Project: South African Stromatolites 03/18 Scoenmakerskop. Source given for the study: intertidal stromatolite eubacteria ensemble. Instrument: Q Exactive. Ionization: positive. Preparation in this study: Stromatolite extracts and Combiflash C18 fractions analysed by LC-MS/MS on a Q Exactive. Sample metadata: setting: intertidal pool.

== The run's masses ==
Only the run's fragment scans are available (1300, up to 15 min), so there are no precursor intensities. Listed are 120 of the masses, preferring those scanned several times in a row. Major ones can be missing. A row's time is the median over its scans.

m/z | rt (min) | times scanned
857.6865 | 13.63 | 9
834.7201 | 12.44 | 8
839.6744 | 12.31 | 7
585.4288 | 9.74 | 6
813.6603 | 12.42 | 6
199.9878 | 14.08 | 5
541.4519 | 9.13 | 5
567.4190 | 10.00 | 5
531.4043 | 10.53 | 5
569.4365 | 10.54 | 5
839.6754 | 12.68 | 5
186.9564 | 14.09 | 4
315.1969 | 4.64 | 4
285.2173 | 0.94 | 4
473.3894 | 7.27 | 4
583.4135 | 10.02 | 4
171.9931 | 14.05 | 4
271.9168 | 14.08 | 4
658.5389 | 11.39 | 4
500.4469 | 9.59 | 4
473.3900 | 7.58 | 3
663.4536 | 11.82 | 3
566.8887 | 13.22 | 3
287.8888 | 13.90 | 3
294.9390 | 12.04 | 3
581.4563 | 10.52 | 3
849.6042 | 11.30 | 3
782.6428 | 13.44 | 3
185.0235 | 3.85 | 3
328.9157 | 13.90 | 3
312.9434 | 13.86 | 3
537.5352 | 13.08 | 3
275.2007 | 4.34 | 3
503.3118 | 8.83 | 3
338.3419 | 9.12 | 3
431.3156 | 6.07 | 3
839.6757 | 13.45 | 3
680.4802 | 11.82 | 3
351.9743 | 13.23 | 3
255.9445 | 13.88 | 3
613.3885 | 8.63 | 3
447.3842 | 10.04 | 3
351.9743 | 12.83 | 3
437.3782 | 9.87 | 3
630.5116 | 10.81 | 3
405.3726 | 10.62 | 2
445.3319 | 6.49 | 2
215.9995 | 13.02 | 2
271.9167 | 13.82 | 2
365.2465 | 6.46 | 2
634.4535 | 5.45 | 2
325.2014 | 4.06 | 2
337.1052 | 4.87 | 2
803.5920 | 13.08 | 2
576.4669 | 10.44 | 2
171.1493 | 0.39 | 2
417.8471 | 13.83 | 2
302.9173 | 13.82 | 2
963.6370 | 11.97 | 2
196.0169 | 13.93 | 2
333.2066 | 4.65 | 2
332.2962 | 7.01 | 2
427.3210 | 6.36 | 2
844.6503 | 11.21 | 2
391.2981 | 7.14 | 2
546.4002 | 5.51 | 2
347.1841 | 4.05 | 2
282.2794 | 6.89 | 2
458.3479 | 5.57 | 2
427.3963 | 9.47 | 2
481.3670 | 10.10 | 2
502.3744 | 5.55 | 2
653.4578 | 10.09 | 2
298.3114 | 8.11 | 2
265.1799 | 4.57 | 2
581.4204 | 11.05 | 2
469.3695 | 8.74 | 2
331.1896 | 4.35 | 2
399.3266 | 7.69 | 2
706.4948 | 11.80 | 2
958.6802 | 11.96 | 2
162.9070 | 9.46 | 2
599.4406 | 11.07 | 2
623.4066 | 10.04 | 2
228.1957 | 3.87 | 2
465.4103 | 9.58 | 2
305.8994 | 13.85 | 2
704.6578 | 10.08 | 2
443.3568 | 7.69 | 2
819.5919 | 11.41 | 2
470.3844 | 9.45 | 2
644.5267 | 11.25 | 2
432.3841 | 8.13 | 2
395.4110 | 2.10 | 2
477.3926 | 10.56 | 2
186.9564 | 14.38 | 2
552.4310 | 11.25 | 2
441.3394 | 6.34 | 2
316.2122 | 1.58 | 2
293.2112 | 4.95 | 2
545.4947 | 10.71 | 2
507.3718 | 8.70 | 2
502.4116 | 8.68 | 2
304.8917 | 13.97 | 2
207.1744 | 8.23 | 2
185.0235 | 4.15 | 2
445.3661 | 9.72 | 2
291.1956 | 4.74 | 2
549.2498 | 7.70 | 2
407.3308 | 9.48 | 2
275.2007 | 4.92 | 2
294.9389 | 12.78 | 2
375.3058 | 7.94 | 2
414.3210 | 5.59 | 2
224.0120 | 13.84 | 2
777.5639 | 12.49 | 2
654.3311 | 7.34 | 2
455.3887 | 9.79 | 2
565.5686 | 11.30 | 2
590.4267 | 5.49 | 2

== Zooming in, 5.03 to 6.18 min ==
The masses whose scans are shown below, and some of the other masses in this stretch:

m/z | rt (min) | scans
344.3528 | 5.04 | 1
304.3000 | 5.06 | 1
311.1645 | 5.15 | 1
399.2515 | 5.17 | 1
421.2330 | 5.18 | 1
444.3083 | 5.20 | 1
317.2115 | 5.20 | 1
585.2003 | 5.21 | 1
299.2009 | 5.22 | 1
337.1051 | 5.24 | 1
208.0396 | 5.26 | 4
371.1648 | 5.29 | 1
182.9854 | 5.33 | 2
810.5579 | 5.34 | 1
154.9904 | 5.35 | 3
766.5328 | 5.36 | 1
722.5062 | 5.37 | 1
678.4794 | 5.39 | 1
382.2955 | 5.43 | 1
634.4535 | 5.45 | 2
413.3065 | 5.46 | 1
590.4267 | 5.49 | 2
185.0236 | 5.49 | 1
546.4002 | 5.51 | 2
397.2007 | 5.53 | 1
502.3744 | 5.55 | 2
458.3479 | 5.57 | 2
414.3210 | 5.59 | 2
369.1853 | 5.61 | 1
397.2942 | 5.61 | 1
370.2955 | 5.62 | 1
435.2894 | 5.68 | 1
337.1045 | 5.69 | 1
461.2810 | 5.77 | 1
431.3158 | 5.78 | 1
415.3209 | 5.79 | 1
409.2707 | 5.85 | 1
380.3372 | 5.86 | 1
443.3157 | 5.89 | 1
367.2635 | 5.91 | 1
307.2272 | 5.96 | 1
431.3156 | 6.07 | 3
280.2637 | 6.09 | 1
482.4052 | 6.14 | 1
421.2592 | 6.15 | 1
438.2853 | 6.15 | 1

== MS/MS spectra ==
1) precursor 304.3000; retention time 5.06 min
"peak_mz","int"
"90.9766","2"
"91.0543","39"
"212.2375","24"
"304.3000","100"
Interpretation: Likely Benzododecinium, CCCCCCCCCCCC[N+](C)(C)Cc1ccccc1 or a close isomer (C21H38N, [M]+). Likely class: Benzene and substituted derivatives.
Peaks:
  91.0543 = C7H7+
  212.2375 = C14H30N+
  304.3000 = precursor

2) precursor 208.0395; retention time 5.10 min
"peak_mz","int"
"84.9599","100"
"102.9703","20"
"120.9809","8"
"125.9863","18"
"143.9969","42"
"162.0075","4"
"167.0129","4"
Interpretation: Likely calcium adduct ion: CaC7H10N3O2+.

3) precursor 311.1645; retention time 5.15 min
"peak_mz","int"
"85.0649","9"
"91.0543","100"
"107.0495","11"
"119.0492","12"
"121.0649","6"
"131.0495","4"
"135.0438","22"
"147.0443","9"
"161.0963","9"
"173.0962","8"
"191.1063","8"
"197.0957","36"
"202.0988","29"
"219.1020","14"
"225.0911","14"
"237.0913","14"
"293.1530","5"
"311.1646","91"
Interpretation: Ion formula C20H23O3+; adduct and structure open.
Peaks:
  85.0649 = C5H9O+
  91.0543 = C7H7+
  107.0495 = C7H7O+
  119.0492 = C8H7O+
  121.0649 = C8H9O+
  131.0495 = C9H7O+
  135.0438 = C8H7O2+
  147.0443 = C9H7O2+
  161.0963 = C11H13O+
  173.0962 = C12H13O+
  191.1063 = C12H15O2+
  197.0957 = C14H13O+
  202.0988 = C13H14O2+•
  219.1020 = C13H15O3+
  225.0911 = C15H13O2+
  237.0913 = C16H13O2+
  293.1530 = C20H21O2+
  311.1646 = precursor

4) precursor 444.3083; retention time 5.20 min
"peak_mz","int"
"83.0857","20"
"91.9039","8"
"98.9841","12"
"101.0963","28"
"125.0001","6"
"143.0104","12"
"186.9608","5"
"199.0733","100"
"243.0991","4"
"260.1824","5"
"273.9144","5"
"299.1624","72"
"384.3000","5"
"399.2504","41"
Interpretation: C20H47NO7P+; most likely C20H43O7P as [M+NH4]+. No structure assigned.
Ranked candidates for C20H43O7P [M+NH4]+:
  CCCCCCOCCOP(=O)(OCCOCCCC)OCCOCCCC (in silico), p=10%
  other, p=90%
Peaks:
  83.0857 = C6H11+
  98.9841 = H4O4P+
  101.0963 = C6H13O+
  125.0001 = C2H6O4P+
  143.0104 = C2H8O5P+
  199.0733 = C6H16O5P+
  243.0991 = C8H20O6P+
  299.1624 = C12H28O6P+
  399.2504 = C18H40O7P+

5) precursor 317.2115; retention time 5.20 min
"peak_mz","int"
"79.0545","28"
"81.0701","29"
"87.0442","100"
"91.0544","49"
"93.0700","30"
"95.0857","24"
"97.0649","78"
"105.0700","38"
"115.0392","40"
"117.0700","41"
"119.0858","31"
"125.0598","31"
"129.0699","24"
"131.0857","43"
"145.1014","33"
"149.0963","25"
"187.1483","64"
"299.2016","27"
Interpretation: Ion formula C20H29O3+; adduct and structure open.
Peaks:
  79.0545 = C6H7+
  81.0701 = C6H9+
  87.0442 = C4H7O2+
  91.0544 = C7H7+
  93.0700 = C7H9+
  95.0857 = C7H11+
  97.0649 = C6H9O+
  105.0700 = C8H9+
  115.0392 = C5H7O3+
  117.0700 = C9H9+
  119.0858 = C9H11+
  125.0598 = C7H9O2+
  129.0699 = C10H9+
  131.0857 = C10H11+
  145.1014 = C11H13+
  149.0963 = C10H13O+
  187.1483 = C14H19+
  299.2016 = C20H27O2+

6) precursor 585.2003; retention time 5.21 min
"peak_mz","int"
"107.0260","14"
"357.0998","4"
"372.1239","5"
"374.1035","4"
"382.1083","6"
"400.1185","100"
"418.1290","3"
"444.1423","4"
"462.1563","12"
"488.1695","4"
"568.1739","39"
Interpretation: Ranked ion formulas (unconfirmed): C30H34ClN2O8+, score 0.13. Precursor loses NH3 to 568.1739.

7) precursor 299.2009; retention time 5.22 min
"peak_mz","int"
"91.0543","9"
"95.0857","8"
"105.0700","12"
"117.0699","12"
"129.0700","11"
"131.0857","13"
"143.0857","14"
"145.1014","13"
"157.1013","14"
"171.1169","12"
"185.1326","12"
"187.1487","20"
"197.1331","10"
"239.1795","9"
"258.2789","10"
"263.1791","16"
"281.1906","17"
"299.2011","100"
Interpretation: Ion formula C20H27O2+; adduct and structure open.
Peaks:
  91.0543 = C7H7+
  95.0857 = C7H11+
  105.0700 = C8H9+
  117.0699 = C9H9+
  129.0700 = C10H9+
  131.0857 = C10H11+
  143.0857 = C11H11+
  145.1014 = C11H13+
  157.1013 = C12H13+
  171.1169 = C13H15+
  185.1326 = C14H17+
  187.1487 = C14H19+
  197.1331 = C15H17+
  239.1795 = C18H23+
  263.1791 = C20H23+
  281.1906 = C20H25O+
  299.2011 = precursor

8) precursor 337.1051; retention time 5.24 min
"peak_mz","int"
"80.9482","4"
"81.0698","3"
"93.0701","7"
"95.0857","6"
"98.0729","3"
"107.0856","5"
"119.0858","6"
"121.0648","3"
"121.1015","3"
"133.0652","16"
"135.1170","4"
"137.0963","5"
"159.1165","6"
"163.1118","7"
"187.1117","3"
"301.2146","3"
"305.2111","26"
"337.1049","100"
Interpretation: Tentative composition C18H18NaO5+.
Peaks:
  81.0698 = C6H9+
  93.0701 = C7H9+
  95.0857 = C7H11+
  107.0856 = C8H11+
  119.0858 = C9H11+
  121.0648 = C8H9O+
  121.1015 = C9H13+
  133.0652 = C9H9O+
  135.1170 = C10H15+
  137.0963 = C9H13O+
  159.1165 = C12H15+
  163.1118 = C11H15O+
  187.1117 = C13H15O+
  337.1049 = precursor

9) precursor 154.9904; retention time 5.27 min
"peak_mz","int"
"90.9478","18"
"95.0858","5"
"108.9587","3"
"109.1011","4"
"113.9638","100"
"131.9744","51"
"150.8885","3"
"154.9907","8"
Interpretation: Likely iron adduct ion: FeC4H7N2O+.

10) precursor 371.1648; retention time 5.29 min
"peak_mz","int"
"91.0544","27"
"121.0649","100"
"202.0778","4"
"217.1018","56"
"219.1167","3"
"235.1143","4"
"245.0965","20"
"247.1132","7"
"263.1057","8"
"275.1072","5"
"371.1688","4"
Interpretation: Tentative composition C25H23O3+.
Peaks:
  91.0544 = C7H7+
  121.0649 = C8H9O+
  217.1018 = C17H13+
  245.0965 = C18H13O+
  247.1132 = C18H15O+
  263.1057 = C18H15O2+
  275.1072 = C19H15O2+
  371.1688 = precursor

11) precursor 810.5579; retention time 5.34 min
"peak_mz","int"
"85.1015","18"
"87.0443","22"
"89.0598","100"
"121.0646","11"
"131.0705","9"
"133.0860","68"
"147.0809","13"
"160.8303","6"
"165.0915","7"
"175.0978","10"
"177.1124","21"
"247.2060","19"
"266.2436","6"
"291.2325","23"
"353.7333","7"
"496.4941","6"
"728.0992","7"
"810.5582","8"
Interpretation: [M+NH4]+ of C41H76O14; a weak lead is CCCCCCCCCc1ccc(OCCOCCOCCOCCOCCOCCOCCOCCOCCOCCOCCOCCOCCO)cc1 or something close to it.
Ranked candidates for C41H76O14 [M+NH4]+:
  CCCCCCCCCc1ccc(OCCOCCOCCOCCOCCOCCOCCOCCOCCOCCOCCOCCOCCO)cc1, p=23%
  CCCCCCC(C)(C)c1ccc(OCCOCCOCCOCCOCCOCCOCCOCCOCCOCCOCCOCCOCCO)cc1, p=5%
  CCC(C)CCC(CC)c1ccc(OCCOCCOCCOCCOCCOCCOCCOCCOCCOCCOCCOCCOCCO)cc1, p=5%
  CCCCCC(C)(CC)c1ccc(OCCOCCOCCOCCOCCOCCOCCOCCOCCOCCOCCOCCOCCO)cc1, p=3%
  other, p=64%
Peaks:
  85.1015 = C6H13+
  87.0443 = C4H7O2+
  89.0598 = C4H9O2+
  121.0646 = C8H9O+
  131.0705 = C6H11O3+
  133.0860 = C6H13O3+
  147.0809 = C10H11O+
  165.0915 = C10H13O2+
  177.1124 = C8H17O4+
  247.2060 = C17H27O+
  291.2325 = C19H31O2+
  810.5582 = precursor

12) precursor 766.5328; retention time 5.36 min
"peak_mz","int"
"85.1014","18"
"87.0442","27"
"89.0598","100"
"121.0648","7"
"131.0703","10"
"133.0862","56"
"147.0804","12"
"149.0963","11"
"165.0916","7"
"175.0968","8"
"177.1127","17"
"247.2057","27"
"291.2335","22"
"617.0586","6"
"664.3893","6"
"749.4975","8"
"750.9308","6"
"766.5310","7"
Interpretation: [M+NH4]+ of C39H72O13; a weak lead is CCCCCCCCCc1ccc(OCCOCCOCCOCCOCCOCCOCCOCCOCCOCCOCCOCCO)cc1 or something close to it.
Ranked candidates for C39H72O13 [M+NH4]+:
  CCCCCCCCCc1ccc(OCCOCCOCCOCCOCCOCCOCCOCCOCCOCCOCCOCCO)cc1, p=33%
  CCCCCCC(C)(C)c1ccc(OCCOCCOCCOCCOCCOCCOCCOCCOCCOCCOCCOCCO)cc1, p=4%
  other, p=63%
Peaks:
  85.1014 = C6H13+
  87.0442 = C4H7O2+
  89.0598 = C4H9O2+
  121.0648 = C8H9O+
  131.0703 = C6H11O3+
  133.0862 = C6H13O3+
  147.0804 = C10H11O+
  149.0963 = C10H13O+
  165.0916 = C10H13O2+
  175.0968 = C8H15O4+
  177.1127 = C8H17O4+
  247.2057 = C17H27O+
  291.2335 = C19H31O2+
  766.5310 = precursor

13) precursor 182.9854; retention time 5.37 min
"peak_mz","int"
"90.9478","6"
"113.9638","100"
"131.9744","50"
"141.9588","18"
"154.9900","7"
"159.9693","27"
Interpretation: Likely inorganic or metal-containing ion.

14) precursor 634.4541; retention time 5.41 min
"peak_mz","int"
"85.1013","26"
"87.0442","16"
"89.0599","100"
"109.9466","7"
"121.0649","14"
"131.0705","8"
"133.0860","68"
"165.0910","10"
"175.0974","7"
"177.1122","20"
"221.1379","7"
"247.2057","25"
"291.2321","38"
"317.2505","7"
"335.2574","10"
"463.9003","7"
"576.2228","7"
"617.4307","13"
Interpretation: Ion formula C33H64NO10+; adduct and structure open.
Peaks:
  85.1013 = C6H13+
  87.0442 = C4H7O2+
  89.0599 = C4H9O2+
  121.0649 = C8H9O+
  131.0705 = C6H11O3+
  133.0860 = C6H13O3+
  165.0910 = C10H13O2+
  175.0974 = C8H15O4+
  177.1122 = C8H17O4+
  221.1379 = C10H21O5+
  247.2057 = C17H27O+
  291.2321 = C19H31O2+
  335.2574 = C21H35O3+

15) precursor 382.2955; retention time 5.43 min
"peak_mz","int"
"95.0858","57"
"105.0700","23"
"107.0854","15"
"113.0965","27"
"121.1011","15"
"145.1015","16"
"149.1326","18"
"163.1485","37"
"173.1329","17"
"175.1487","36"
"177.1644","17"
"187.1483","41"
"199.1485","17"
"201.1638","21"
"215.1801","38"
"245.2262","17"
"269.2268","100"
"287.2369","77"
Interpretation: C22H40NO4+; most likely C22H36O4 as [M+NH4]+. No structure assigned.
Peaks:
  95.0858 = C7H11+
  105.0700 = C8H9+
  107.0854 = C8H11+
  113.0965 = C7H13O+
  121.1011 = C9H13+
  145.1015 = C11H13+
  149.1326 = C11H17+
  163.1485 = C12H19+
  173.1329 = C13H17+
  175.1487 = C13H19+
  177.1644 = C13H21+
  187.1483 = C14H19+
  199.1485 = C15H19+
  201.1638 = C15H21+
  245.2262 = C18H29+
  269.2268 = C20H29+
  287.2369 = C20H31O+

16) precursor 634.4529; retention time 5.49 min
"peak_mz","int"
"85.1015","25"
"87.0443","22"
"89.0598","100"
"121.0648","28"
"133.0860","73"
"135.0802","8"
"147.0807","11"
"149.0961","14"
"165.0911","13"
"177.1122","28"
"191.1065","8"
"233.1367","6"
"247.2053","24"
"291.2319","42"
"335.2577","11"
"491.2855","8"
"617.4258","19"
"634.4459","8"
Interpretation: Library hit: Nonoxynol-9; C33H60O10; [M+NH4]+; CCCCCCCCCc1ccc(OCCOCCOCCOCCOCCOCCOCCOCCOCCO)cc1. (Benzenoids > Phenol ethers).
Peaks:
  85.1015 = C6H13+ (*CCCCCC)
  87.0443 = C4H7O2+
  89.0598 = C4H9O2+ (*CCOCCO)
  121.0648 = C8H9O+
  133.0860 = C6H13O3+ (*CCOCCOCCO)
  135.0802 = C9H11O+
  147.0807 = C10H11O+
  149.0961 = C10H13O+
  165.0911 = C10H13O2+
  177.1122 = C8H17O4+ (*CCOCCOCCOCCO)
  191.1065 = C12H15O2+
  247.2053 = C17H27O+ (*CCOc1ccc(CCCCCCCCC)cc1)
  291.2319 = C19H31O2+ (*CCOCCOc1ccc(CCCCCCCCC)cc1)
  335.2577 = C21H35O3+ (*CCOCCOCCOc1ccc(CCCCCCCCC)cc1)
  491.2855 = C24H43O10+ (*c1ccc(OCCOCCOCCOCCOCCOCCOCCOCCOCCO)cc1)
  617.4258 = C33H61O10+
  634.4459 = precursor

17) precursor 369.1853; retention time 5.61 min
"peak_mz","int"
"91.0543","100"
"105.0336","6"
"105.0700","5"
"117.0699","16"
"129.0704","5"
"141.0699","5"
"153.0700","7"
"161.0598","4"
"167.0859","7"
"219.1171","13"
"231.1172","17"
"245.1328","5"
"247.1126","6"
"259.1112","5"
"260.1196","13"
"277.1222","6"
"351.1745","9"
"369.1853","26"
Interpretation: Tentative composition C26H25O2+.
Peaks:
  91.0543 = C7H7+
  105.0336 = C7H5O+
  105.0700 = C8H9+
  117.0699 = C9H9+
  129.0704 = C10H9+
  141.0699 = C11H9+
  153.0700 = C12H9+
  161.0598 = C10H9O2+
  167.0859 = C13H11+
  219.1171 = C17H15+
  231.1172 = C18H15+
  245.1328 = C19H17+
  247.1126 = C18H15O+
  259.1112 = C19H15O+
  260.1196 = C19H16O+•
  277.1222 = C19H17O2+
  351.1745 = C26H23O+
  369.1853 = precursor

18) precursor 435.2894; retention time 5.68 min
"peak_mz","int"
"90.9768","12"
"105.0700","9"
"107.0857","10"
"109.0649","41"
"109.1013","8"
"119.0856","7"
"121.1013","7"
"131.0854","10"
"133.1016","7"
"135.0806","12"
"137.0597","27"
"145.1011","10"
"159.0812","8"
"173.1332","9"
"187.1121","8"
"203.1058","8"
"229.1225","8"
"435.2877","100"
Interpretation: Tentative composition C29H39O3+.
Peaks:
  105.0700 = C8H9+
  107.0857 = C8H11+
  109.0649 = C7H9O+
  109.1013 = C8H13+
  119.0856 = C9H11+
  121.1013 = C9H13+
  131.0854 = C10H11+
  133.1016 = C10H13+
  135.0806 = C9H11O+
  137.0597 = C8H9O2+
  145.1011 = C11H13+
  159.0812 = C11H11O+
  173.1332 = C13H17+
  187.1121 = C13H15O+
  203.1058 = C13H15O2+
  229.1225 = C15H17O2+
  435.2877 = precursor

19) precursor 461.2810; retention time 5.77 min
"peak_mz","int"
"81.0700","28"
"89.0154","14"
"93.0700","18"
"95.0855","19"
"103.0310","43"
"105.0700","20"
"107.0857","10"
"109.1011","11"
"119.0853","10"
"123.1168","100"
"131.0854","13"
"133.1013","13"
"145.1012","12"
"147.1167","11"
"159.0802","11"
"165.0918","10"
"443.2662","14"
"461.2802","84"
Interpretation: Ranked ion formulas (unconfirmed): C27H42O4P+, score 0.12. Fragments with one fitting formula: 165.0918 C10H13O2+, 147.1167 C11H15+, 145.1012 C11H13+, 133.1013 C10H13+, 131.0854 C10H11+, 123.1168 C9H15+, 119.0853 C9H11+, 109.1011 C8H13+, 107.0857 C8H11+, 105.0700 C8H9+, 95.0855 C7H11+, 93.0700 C7H9+, 81.0700 C6H9+.

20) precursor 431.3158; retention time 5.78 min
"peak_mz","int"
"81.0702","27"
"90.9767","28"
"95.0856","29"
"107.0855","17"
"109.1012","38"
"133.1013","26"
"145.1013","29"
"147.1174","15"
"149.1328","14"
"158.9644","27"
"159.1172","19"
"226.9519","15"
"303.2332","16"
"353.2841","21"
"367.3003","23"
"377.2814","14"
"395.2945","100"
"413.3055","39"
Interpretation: Ion formula C27H43O4+; adduct and structure open. Likely class: Steroids and steroid derivatives.
Peaks:
  81.0702 = C6H9+
  95.0856 = C7H11+
  107.0855 = C8H11+
  109.1012 = C8H13+
  133.1013 = C10H13+
  145.1013 = C11H13+
  147.1174 = C11H15+
  149.1328 = C11H17+
  159.1172 = C12H15+
  303.2332 = C20H31O2+
  353.2841 = C25H37O+
  367.3003 = C26H39O+
  395.2945 = C27H39O2+
  413.3055 = C27H41O3+

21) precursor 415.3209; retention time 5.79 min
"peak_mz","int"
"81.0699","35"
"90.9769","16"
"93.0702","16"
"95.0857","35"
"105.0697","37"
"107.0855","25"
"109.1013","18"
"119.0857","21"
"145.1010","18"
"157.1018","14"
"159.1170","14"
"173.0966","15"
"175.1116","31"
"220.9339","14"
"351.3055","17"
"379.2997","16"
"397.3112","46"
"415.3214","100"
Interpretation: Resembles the [M+H-H2O]+ spectrum of cholestan-6-oxo-3,5-diol (LMST01010126) (CC(C)CCCC(C)C1CCC2C3CC(=O)C4(O)CC(O)CCC4(C)C3CCC12C, m/z 401.3414); the precursor differs by +O -H2. Ion formula C27H43O3+. The link is tentative.
Peaks:
  81.0699 = C6H9+
  93.0702 = C7H9+
  95.0857 = C7H11+
  105.0697 = C8H9+
  107.0855 = C8H11+
  109.1013 = C8H13+
  119.0857 = C9H11+
  145.1010 = C11H13+
  157.1018 = C12H13+
  159.1170 = C12H15+
  173.0966 = C12H13O+
  175.1116 = C12H15O+
  379.2997 = C27H39O+
  397.3112 = C27H41O2+
  415.3214 = precursor

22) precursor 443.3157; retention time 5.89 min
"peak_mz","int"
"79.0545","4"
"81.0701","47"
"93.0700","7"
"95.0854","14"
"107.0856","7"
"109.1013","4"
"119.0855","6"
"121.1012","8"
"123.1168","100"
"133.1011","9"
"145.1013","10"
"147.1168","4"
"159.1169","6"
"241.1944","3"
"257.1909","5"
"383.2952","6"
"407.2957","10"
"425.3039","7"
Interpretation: Ion formula C28H43O4+; adduct and structure open.
Peaks:
  79.0545 = C6H7+
  81.0701 = C6H9+
  93.0700 = C7H9+
  95.0854 = C7H11+
  107.0856 = C8H11+
  109.1013 = C8H13+
  119.0855 = C9H11+
  121.1012 = C9H13+
  123.1168 = C9H15+
  133.1011 = C10H13+
  145.1013 = C11H13+
  147.1168 = C11H15+
  159.1169 = C12H15+
  257.1909 = C18H25O+
  383.2952 = C26H39O2+
  407.2957 = C28H39O2+
  425.3039 = C28H41O3+

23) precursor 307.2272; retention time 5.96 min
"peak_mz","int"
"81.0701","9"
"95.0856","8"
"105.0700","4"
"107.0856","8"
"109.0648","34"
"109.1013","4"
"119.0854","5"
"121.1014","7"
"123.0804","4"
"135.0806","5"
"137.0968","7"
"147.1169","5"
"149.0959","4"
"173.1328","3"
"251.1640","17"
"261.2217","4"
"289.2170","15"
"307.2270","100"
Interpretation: Ion formula C19H31O3+; adduct and structure open.
Peaks:
  81.0701 = C6H9+
  95.0856 = C7H11+
  105.0700 = C8H9+
  107.0856 = C8H11+
  109.0648 = C7H9O+
  109.1013 = C8H13+
  119.0854 = C9H11+
  121.1014 = C9H13+
  123.0804 = C8H11O+
  135.0806 = C9H11O+
  137.0968 = C9H13O+
  147.1169 = C11H15+
  149.0959 = C10H13O+
  173.1328 = C13H17+
  251.1640 = C15H23O3+
  261.2217 = C18H29O+
  289.2170 = C19H29O2+
  307.2270 = precursor

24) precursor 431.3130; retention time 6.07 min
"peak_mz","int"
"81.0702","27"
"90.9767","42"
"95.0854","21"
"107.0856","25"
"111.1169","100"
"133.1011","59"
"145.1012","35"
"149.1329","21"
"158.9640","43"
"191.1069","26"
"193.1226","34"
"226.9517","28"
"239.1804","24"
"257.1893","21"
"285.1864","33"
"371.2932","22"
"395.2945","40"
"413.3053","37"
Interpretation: Ion formula C27H43O4+; adduct and structure open.
Peaks:
  81.0702 = C6H9+
  95.0854 = C7H11+
  107.0856 = C8H11+
  111.1169 = C8H15+
  133.1011 = C10H13+
  145.1012 = C11H13+
  149.1329 = C11H17+
  191.1069 = C12H15O2+
  193.1226 = C12H17O2+
  239.1804 = C18H23+
  257.1893 = C18H25O+
  285.1864 = C19H25O2+
  371.2932 = C25H39O2+
  395.2945 = C27H39O2+
  413.3053 = C27H41O3+

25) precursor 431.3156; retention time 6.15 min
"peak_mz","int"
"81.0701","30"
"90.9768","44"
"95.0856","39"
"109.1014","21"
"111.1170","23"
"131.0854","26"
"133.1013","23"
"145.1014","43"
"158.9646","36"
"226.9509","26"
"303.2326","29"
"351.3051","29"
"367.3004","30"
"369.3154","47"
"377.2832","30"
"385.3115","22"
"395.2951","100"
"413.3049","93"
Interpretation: Ion formula C27H43O4+; adduct and structure open.
Peaks:
  81.0701 = C6H9+
  95.0856 = C7H11+
  109.1014 = C8H13+
  111.1170 = C8H15+
  131.0854 = C10H11+
  133.1013 = C10H13+
  145.1014 = C11H13+
  303.2326 = C20H31O2+
  351.3051 = C26H39+
  367.3004 = C26H39O+
  369.3154 = C26H41O+
  377.2832 = C27H37O+
  385.3115 = C26H41O2+
  395.2951 = C27H39O2+
  413.3049 = C27H41O3+

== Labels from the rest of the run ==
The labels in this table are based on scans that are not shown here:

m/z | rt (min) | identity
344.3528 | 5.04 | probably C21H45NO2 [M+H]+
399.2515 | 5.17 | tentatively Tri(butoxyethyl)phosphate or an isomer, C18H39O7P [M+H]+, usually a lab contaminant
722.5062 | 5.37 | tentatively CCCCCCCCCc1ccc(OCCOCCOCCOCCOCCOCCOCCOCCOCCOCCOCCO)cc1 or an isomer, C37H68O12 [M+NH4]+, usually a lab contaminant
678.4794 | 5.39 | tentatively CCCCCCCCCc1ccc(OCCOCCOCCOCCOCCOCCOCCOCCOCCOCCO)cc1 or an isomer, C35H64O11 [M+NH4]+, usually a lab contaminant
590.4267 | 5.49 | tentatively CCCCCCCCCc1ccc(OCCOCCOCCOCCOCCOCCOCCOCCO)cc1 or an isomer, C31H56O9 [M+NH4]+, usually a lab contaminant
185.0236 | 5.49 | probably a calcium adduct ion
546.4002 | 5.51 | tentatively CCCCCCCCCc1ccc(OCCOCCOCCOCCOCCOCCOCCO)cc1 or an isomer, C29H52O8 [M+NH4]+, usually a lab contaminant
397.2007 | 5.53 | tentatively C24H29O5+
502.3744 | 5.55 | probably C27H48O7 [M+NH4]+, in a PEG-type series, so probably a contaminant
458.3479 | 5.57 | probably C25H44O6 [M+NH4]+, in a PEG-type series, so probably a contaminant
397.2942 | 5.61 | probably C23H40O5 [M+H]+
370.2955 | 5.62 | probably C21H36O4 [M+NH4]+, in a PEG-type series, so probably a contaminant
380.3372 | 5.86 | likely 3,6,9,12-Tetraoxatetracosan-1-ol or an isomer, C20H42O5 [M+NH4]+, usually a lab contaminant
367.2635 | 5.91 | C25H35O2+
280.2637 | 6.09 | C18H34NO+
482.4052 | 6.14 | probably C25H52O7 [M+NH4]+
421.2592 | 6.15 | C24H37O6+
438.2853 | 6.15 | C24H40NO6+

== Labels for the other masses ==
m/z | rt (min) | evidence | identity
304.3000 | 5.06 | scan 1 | likely Benzododecinium or an isomer, C21H38N [M]+, usually a lab contaminant
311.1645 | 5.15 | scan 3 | C20H23O3+
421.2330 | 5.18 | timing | probably [M+Na]+ of the molecule that gives 399.2515 (tentatively Tri(butoxyethyl)phosphate or an isomer), usually a lab contaminant
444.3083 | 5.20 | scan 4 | probably C20H43O7P [M+NH4]+
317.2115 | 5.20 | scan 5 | C20H29O3+
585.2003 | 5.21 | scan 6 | unknown
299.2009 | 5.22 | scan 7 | C20H27O2+
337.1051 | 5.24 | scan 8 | tentatively C18H18NaO5+
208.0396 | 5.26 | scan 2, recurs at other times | probably a calcium adduct ion (perhaps background, or a peak's tail)
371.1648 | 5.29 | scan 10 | tentatively C25H23O3+
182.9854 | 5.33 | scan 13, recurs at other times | probably an inorganic or metal-containing ion (perhaps background, or a peak's tail)
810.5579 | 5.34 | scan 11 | tentatively CCCCCCCCCc1ccc(OCCOCCOCCOCCOCCOCCOCCOCCOCCOCCOCCOCCOCCO)cc1 or an isomer, C41H76O14 [M+NH4]+, usually a lab contaminant
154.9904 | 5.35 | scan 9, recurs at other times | probably an iron adduct ion (perhaps background, or a peak's tail)
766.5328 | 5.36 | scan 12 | tentatively CCCCCCCCCc1ccc(OCCOCCOCCOCCOCCOCCOCCOCCOCCOCCOCCOCCO)cc1 or an isomer, C39H72O13 [M+NH4]+, usually a lab contaminant
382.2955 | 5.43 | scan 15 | probably C22H36O4 [M+NH4]+
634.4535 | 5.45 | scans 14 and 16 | putatively Nonoxynol-9, C33H60O10 [M+NH4]+, usually a lab contaminant
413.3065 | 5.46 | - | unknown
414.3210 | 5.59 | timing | probably [M+NH4]+ of the molecule that gives 397.2942 (C23H40O5)
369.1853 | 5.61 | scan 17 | tentatively C26H25O2+
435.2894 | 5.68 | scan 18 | tentatively C29H39O3+
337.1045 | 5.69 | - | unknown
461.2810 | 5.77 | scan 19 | unknown
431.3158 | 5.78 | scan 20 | C27H43O4+
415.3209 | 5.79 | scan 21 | C27H43O3+
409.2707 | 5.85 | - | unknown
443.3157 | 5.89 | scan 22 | C28H43O4+
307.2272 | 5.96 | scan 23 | C19H31O3+
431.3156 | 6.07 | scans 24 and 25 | C27H43O4+

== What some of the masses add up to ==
- At 5.17 min, 2 masses probably come from one molecule, tentatively Tri(butoxyethyl)phosphate or an isomer (C18H39O7P), usually a lab contaminant: 399.2515 [M+H]+ and 421.2330 [M+Na]+.
- At 5.61 min, 2 masses probably come from one molecule, C23H40O5: 397.2942 [M+H]+ and 414.3210 [M+NH4]+.